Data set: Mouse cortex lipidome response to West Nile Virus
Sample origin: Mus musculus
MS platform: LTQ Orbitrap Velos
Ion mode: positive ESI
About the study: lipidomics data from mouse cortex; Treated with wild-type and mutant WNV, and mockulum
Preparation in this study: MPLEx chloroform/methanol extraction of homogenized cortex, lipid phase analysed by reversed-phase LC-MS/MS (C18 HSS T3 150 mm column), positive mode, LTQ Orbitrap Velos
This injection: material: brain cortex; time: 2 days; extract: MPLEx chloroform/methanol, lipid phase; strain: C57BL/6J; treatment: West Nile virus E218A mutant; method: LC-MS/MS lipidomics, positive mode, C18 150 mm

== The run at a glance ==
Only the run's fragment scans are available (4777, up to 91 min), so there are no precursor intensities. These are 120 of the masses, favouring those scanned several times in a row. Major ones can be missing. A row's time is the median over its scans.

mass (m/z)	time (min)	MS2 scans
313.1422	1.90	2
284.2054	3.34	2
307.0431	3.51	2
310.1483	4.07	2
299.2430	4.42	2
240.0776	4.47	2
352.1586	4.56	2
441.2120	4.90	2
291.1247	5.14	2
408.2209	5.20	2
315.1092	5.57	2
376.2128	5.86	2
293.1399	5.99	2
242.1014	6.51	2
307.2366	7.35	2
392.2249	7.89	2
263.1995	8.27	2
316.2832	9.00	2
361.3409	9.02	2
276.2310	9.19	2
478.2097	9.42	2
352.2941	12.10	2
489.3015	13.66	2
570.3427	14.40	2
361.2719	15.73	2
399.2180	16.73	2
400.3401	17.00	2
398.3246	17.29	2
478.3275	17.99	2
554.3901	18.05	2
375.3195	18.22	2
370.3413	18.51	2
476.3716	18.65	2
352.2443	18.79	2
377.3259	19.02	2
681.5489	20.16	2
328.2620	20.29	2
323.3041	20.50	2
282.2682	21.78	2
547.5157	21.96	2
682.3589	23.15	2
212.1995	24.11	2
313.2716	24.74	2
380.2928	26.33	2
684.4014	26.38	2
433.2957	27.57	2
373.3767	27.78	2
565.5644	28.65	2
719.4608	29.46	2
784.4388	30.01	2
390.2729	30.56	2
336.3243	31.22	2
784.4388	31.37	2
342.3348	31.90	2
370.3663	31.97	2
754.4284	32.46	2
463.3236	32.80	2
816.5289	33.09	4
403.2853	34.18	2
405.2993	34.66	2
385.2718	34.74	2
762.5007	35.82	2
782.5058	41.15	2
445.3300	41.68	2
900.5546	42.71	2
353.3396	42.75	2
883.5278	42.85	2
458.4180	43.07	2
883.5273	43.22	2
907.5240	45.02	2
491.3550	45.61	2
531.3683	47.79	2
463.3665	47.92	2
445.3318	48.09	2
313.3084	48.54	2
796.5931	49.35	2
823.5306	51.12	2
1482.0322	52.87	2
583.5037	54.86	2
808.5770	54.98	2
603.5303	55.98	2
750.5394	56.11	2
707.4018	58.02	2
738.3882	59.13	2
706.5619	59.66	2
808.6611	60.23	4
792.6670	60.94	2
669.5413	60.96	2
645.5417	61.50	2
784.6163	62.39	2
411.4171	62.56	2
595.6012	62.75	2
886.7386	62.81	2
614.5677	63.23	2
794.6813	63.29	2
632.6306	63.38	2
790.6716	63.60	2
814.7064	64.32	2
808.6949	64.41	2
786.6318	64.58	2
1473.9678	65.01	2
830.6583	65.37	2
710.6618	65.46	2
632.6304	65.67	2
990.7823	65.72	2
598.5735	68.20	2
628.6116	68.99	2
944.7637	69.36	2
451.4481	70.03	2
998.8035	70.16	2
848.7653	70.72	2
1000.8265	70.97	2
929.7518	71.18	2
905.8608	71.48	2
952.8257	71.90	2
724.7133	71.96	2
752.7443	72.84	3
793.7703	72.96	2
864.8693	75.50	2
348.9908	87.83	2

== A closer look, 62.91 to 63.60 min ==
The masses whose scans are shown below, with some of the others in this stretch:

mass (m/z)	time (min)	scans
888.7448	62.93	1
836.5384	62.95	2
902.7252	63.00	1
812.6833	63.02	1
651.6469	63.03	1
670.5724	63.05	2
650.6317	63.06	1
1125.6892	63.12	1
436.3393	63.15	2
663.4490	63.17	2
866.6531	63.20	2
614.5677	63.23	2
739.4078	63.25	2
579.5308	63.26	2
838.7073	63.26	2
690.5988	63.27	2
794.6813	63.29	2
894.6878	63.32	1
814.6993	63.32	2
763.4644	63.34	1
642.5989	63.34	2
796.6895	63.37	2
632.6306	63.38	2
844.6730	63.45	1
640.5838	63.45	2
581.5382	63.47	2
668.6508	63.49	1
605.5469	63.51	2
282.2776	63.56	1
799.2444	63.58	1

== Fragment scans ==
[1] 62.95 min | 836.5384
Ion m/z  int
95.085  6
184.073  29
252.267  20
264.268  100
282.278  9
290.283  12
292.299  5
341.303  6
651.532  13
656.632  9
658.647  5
Probably PS 40:6, C46H78NO10P, as [M+H]+. Estimated probability 0.80.
Peak assignments: 341.303 = C21H41O3+ | 292.299 = C20H38N+ | 290.283 = C20H36N+ | 282.278 = C18H36NO+ | 264.268 = C18H34N+ | 252.267 = C17H34N+ | 184.073 = C5H15NO4P+ | 95.085 = C7H11+

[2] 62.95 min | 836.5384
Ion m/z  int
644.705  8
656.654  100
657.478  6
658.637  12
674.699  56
Best ion formula, uncertain: C46H79NO10P+. This scan alone may not settle the call. Much of the strong signal is not assigned to this ion.

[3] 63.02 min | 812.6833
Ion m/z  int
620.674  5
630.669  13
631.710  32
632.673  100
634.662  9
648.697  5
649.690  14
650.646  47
Best ion formula, uncertain: C48H92NO8+. What was isolated is the M+2 isotope of that ion.

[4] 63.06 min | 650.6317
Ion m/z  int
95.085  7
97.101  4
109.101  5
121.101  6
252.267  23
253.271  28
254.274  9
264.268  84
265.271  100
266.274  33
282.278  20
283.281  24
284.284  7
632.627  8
Reads as inorganic or metal-containing ion. This scan alone may not settle the call. Estimated probability 0.78.

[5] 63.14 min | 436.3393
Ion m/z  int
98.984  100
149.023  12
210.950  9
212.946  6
Best ion formula, uncertain: C26H46NO4+. Much of the strong signal is not assigned to this ion.

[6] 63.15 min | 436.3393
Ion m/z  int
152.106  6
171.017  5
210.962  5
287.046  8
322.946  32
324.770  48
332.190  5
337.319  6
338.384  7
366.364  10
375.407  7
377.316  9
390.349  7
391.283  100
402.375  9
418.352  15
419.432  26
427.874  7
Best ion formula, uncertain: C26H46NO4+.

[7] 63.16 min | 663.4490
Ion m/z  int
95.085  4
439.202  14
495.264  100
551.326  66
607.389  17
[M+H]+ of C42H63O4P, probably Tris(2,4-di-tert-butylphenyl)phosphate, CC(C)(C)c1ccc(OP(=O)(Oc2ccc(C(C)(C)C)cc2C(C)(C)C)Oc2ccc(C(C)(C)C)cc2C(C)(C)C)c(C(C)(C)C)c1. Estimated probability 0.80.
Chance of each structure for C42H63O4P [M+H]+: Tris(2,4-di-tert-butylphenyl)phosphate, CC(C)(C)c1ccc(OP(=O)(Oc2ccc(C(C)(C)C)cc2C(C)(C)C)Oc2ccc(C(C)(C)C)cc2C(C)(C)C)c(C(C)(C)C)c1: 80% | tris(3,5-ditert-butylphenyl) phosphate, CC(C)(C)c1cc(OP(=O)(Oc2cc(C(C)(C)C)cc(C(C)(C)C)c2)Oc2cc(C(C)(C)C)cc(C(C)(C)C)c2)cc(C(C)(C)C)c1: 4% | other: 16%
Peak assignments: 607.389 = C38H56O4P+ (C4H8 lost) | 551.326 = C34H48O4P+ (C8H16 lost) | 495.264 = C30H40O4P+ (C12H24 lost) | 439.202 = C26H32O4P+ | 95.085 = C7H11+

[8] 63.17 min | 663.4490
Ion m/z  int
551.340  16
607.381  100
Ion formula C42H64O4P+; adduct and structure open. This scan alone may not settle the call. Much of the strong signal is not assigned to this ion.

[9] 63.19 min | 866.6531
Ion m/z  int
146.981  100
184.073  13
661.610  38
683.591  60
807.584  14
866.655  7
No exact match. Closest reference: PC 34:1 ([M+Na]+ 782.5670), shifted by +84.0939 (+C6H12). Likely C48H94NO8P, observed as [M+Na]+. The link is tentative.
Peak assignments: 866.655 = C48H94NNaO8P+ (precursor) | 683.591 = C43H80NaO4+ (C5H14NO4P lost) | 146.981 = C2H5NaO4P+

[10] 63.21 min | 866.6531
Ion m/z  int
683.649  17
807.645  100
A weak lead: PC 40:1, C48H94NO8P, [M+Na]+. Another ion of the same compound would help confirm this. Estimated probability 0.57.

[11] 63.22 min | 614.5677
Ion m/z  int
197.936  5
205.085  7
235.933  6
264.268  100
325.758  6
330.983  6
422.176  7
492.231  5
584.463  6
Best ion formula, uncertain: C37H76NO5+. Estimated probability 0.65.
Peak assignments: 264.268 = C18H34N+

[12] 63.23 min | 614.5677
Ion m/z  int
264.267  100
Best ion formula, uncertain: C37H76NO5+. This scan alone may not settle the call.

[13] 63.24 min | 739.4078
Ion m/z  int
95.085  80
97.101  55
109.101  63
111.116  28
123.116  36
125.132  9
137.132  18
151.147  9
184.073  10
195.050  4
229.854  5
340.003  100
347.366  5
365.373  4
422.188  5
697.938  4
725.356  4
Small ions: 137.132 C10H17+, 125.132 C9H17+, 123.116 C9H15+, 111.116 C8H15+, 109.101 C8H13+, 97.101 C7H13+, 95.085 C7H11+.

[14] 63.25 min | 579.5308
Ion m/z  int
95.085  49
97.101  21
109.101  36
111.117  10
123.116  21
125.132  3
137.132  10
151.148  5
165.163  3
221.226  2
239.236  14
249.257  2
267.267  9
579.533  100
Best ion formula, uncertain: C37H71O4+.
Peak assignments: 579.533 = C37H71O4+ (precursor) | 267.267 = C18H35O+ | 249.257 = C18H33+ | 239.236 = C16H31O+ | 221.226 = C16H29+ | 165.163 = C12H21+ | 151.148 = C11H19+ | 137.132 = C10H17+ | 125.132 = C9H17+ | 123.116 = C9H15+ | 111.117 = C8H15+ | 109.101 = C8H13+ | 97.101 = C7H13+ | 95.085 = C7H11+

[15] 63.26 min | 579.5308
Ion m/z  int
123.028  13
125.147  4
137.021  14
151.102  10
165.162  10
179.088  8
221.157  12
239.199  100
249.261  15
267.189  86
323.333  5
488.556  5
Ion formula C37H71O4+; adduct and structure open. This scan alone may not settle the call.

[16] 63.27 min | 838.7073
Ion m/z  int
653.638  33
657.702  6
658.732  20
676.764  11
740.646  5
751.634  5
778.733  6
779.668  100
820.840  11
Ion formula C50H96NO8+; adduct and structure open. This scan alone may not settle the call.

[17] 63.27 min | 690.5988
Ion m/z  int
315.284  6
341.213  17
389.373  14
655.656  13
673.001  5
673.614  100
Best ion formula, uncertain: C43H80NO5+. This scan alone may not settle the call. Much of the strong signal is not assigned to this ion.

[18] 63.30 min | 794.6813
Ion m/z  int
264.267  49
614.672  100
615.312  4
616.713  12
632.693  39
A weak lead: HexCer 42:1;O2, C48H93NO8, [M+H-H2O]+. Estimated probability 0.68.
Peak assignments: 264.267 = C18H34N+

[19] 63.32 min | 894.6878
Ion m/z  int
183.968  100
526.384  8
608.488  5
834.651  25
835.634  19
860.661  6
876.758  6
Best ion formula, uncertain: C52H97NO8P+. This scan alone may not settle the call. Much of the strong signal is not assigned to this ion.

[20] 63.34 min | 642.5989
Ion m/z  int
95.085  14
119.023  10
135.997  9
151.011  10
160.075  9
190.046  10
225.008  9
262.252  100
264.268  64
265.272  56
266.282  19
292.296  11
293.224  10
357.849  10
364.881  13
Best ion formula, uncertain: C39H80NO5+. Estimated probability 0.90.
Peak assignments: 266.282 = C18H36N+ | 264.268 = C18H34N+ | 262.252 = C18H32N+ | 95.085 = C7H11+

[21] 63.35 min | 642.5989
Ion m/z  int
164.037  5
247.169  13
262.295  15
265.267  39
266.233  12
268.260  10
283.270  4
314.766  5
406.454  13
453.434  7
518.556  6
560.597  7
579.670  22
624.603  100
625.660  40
Best ion formula, uncertain: C39H80NO5+.

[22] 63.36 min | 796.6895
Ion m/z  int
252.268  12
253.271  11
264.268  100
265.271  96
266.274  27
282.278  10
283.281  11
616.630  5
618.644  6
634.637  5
Best ion formula, uncertain: C48H92NO7+. What was isolated is the M+2 isotope of that ion.

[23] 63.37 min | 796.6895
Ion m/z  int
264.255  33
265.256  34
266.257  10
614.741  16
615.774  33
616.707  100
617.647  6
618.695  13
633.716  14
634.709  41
Best ion formula, uncertain: C48H92NO7+. What was isolated is the M+2 isotope of that ion.

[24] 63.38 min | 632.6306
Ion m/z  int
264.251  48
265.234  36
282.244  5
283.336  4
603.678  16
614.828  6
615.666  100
Ion formula C42H82NO2+; adduct and structure open. This scan alone may not settle the call. Much of the strong signal is not assigned to this ion.

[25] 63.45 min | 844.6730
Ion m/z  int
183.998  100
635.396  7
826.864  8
Ion formula C48H95NO8P+; adduct and structure open. This scan alone may not settle the call.

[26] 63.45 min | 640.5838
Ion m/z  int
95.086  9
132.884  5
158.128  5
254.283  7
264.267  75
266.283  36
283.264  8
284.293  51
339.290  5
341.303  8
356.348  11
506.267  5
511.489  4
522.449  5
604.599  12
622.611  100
Best ion formula, uncertain: C39H78NO5+. Estimated probability 0.81.
Peak assignments: 341.303 = C21H41O3+ | 284.293 = C18H38NO+ | 266.283 = C18H36N+ | 264.267 = C18H34N+ | 254.283 = C17H36N+ | 95.086 = C7H11+

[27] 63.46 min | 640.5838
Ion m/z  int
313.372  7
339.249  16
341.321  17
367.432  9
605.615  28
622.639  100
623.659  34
Best ion formula, uncertain: C39H78NO5+. Much of the strong signal is not assigned to this ion.

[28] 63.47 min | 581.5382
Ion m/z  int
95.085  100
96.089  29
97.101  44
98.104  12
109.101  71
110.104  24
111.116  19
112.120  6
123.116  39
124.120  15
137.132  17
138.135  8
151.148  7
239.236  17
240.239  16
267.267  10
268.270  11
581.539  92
Small ions: 151.148 C11H19+, 137.132 C10H17+, 123.116 C9H15+, 111.116 C8H15+, 109.101 C8H13+, 97.101 C7H13+, 95.085 C7H11+.

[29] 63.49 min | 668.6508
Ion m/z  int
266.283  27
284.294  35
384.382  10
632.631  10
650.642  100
Ion C42H86NO4+, likely [M+H]+ of C42H85NO4; structure open. Estimated probability 1.00.
Peak assignments: 650.642 = C42H84NO3+ (H2O lost) | 632.631 = C42H82NO2+ (2 H2O lost) | 384.382 = C24H50NO2+ | 284.294 = C18H38NO+ | 266.283 = C18H36N+

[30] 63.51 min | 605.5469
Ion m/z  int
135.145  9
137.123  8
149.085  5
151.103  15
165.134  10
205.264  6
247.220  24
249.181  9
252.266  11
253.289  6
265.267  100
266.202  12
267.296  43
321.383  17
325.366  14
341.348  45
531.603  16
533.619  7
Ion formula C39H73O4+; adduct and structure open. This scan alone may not settle the call.

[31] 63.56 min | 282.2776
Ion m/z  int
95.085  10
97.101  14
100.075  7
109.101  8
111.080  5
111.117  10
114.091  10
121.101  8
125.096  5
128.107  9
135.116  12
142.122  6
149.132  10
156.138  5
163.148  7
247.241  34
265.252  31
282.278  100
A weak lead: FA 18:1 amide, C18H35NO, [M+H]+. Estimated probability 0.53.
Peak assignments: 282.278 = C18H36NO+ (precursor) | 265.252 = C18H33O+ (NH3 lost) | 247.241 = C18H31+ (H2O + NH3 lost) | 156.138 = C9H18NO+ (C9H18 lost) | 149.132 = C11H17+ | 142.122 = C8H16NO+ (C10H20 lost) | 135.116 = C10H15+ | 128.107 = C7H14NO+ (C11H22 lost) | 125.096 = C8H13O+ (C10H23N lost) | 121.101 = C9H13+ | 114.091 = C6H12NO+ (C12H24 lost) | 111.117 = C8H15+ (C10H21NO lost) | 111.080 = C7H11O+ (C11H25N lost) | 109.101 = C8H13+ (C10H23NO lost) | 100.075 = C5H10NO+ (C13H26 lost) | 97.101 = C7H13+ (C11H23NO lost) | 95.085 = C7H11+ (C11H25NO lost)

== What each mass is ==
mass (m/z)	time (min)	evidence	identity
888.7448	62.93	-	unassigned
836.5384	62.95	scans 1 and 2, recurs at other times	likely PS 40:6, C46H78NO10P [M+H]+ (perhaps background, or a peak's tail)
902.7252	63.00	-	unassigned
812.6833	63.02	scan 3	perhaps an isotope peak of C48H92NO8+
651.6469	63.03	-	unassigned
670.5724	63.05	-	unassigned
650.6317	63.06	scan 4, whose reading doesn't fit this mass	unassigned
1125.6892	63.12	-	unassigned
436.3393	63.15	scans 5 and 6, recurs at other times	tentatively C26H46NO4+ (the spectrum may be mixed) (perhaps background, or a peak's tail)
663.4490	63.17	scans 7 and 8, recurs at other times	likely Tris(2,4-di-tert-butylphenyl)phosphate, C42H63O4P [M+H]+, usually a lab contaminant (perhaps background, or a peak's tail)
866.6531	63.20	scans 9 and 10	tentatively PC 40:1, C48H94NO8P [M+Na]+
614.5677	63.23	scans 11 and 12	tentatively C37H76NO5+
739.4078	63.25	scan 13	unassigned
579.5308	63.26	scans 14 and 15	tentatively C37H71O4+
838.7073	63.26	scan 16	probably C50H96NO8+
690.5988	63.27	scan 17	tentatively C43H80NO5+ (the spectrum may be mixed)
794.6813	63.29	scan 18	tentatively HexCer 42:1;O2, C48H93NO8 [M+H-H2O]+
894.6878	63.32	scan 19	tentatively C52H97NO8P+ (the spectrum may be mixed)
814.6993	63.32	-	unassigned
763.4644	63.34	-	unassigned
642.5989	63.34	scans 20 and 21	tentatively C39H80NO5+
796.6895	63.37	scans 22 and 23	perhaps an isotope peak of C48H92NO7+
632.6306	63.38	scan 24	probably C42H82NO2+ (the spectrum may be mixed)
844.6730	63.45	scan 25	probably C48H95NO8P+
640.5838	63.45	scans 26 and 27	tentatively C39H78NO5+
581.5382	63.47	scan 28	unassigned
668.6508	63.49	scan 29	probably C42H85NO4 [M+H]+
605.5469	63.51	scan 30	probably C39H73O4+
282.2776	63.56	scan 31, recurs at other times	tentatively FA 18:1 amide, C18H35NO [M+H]+, usually a lab contaminant (perhaps background, or a peak's tail)
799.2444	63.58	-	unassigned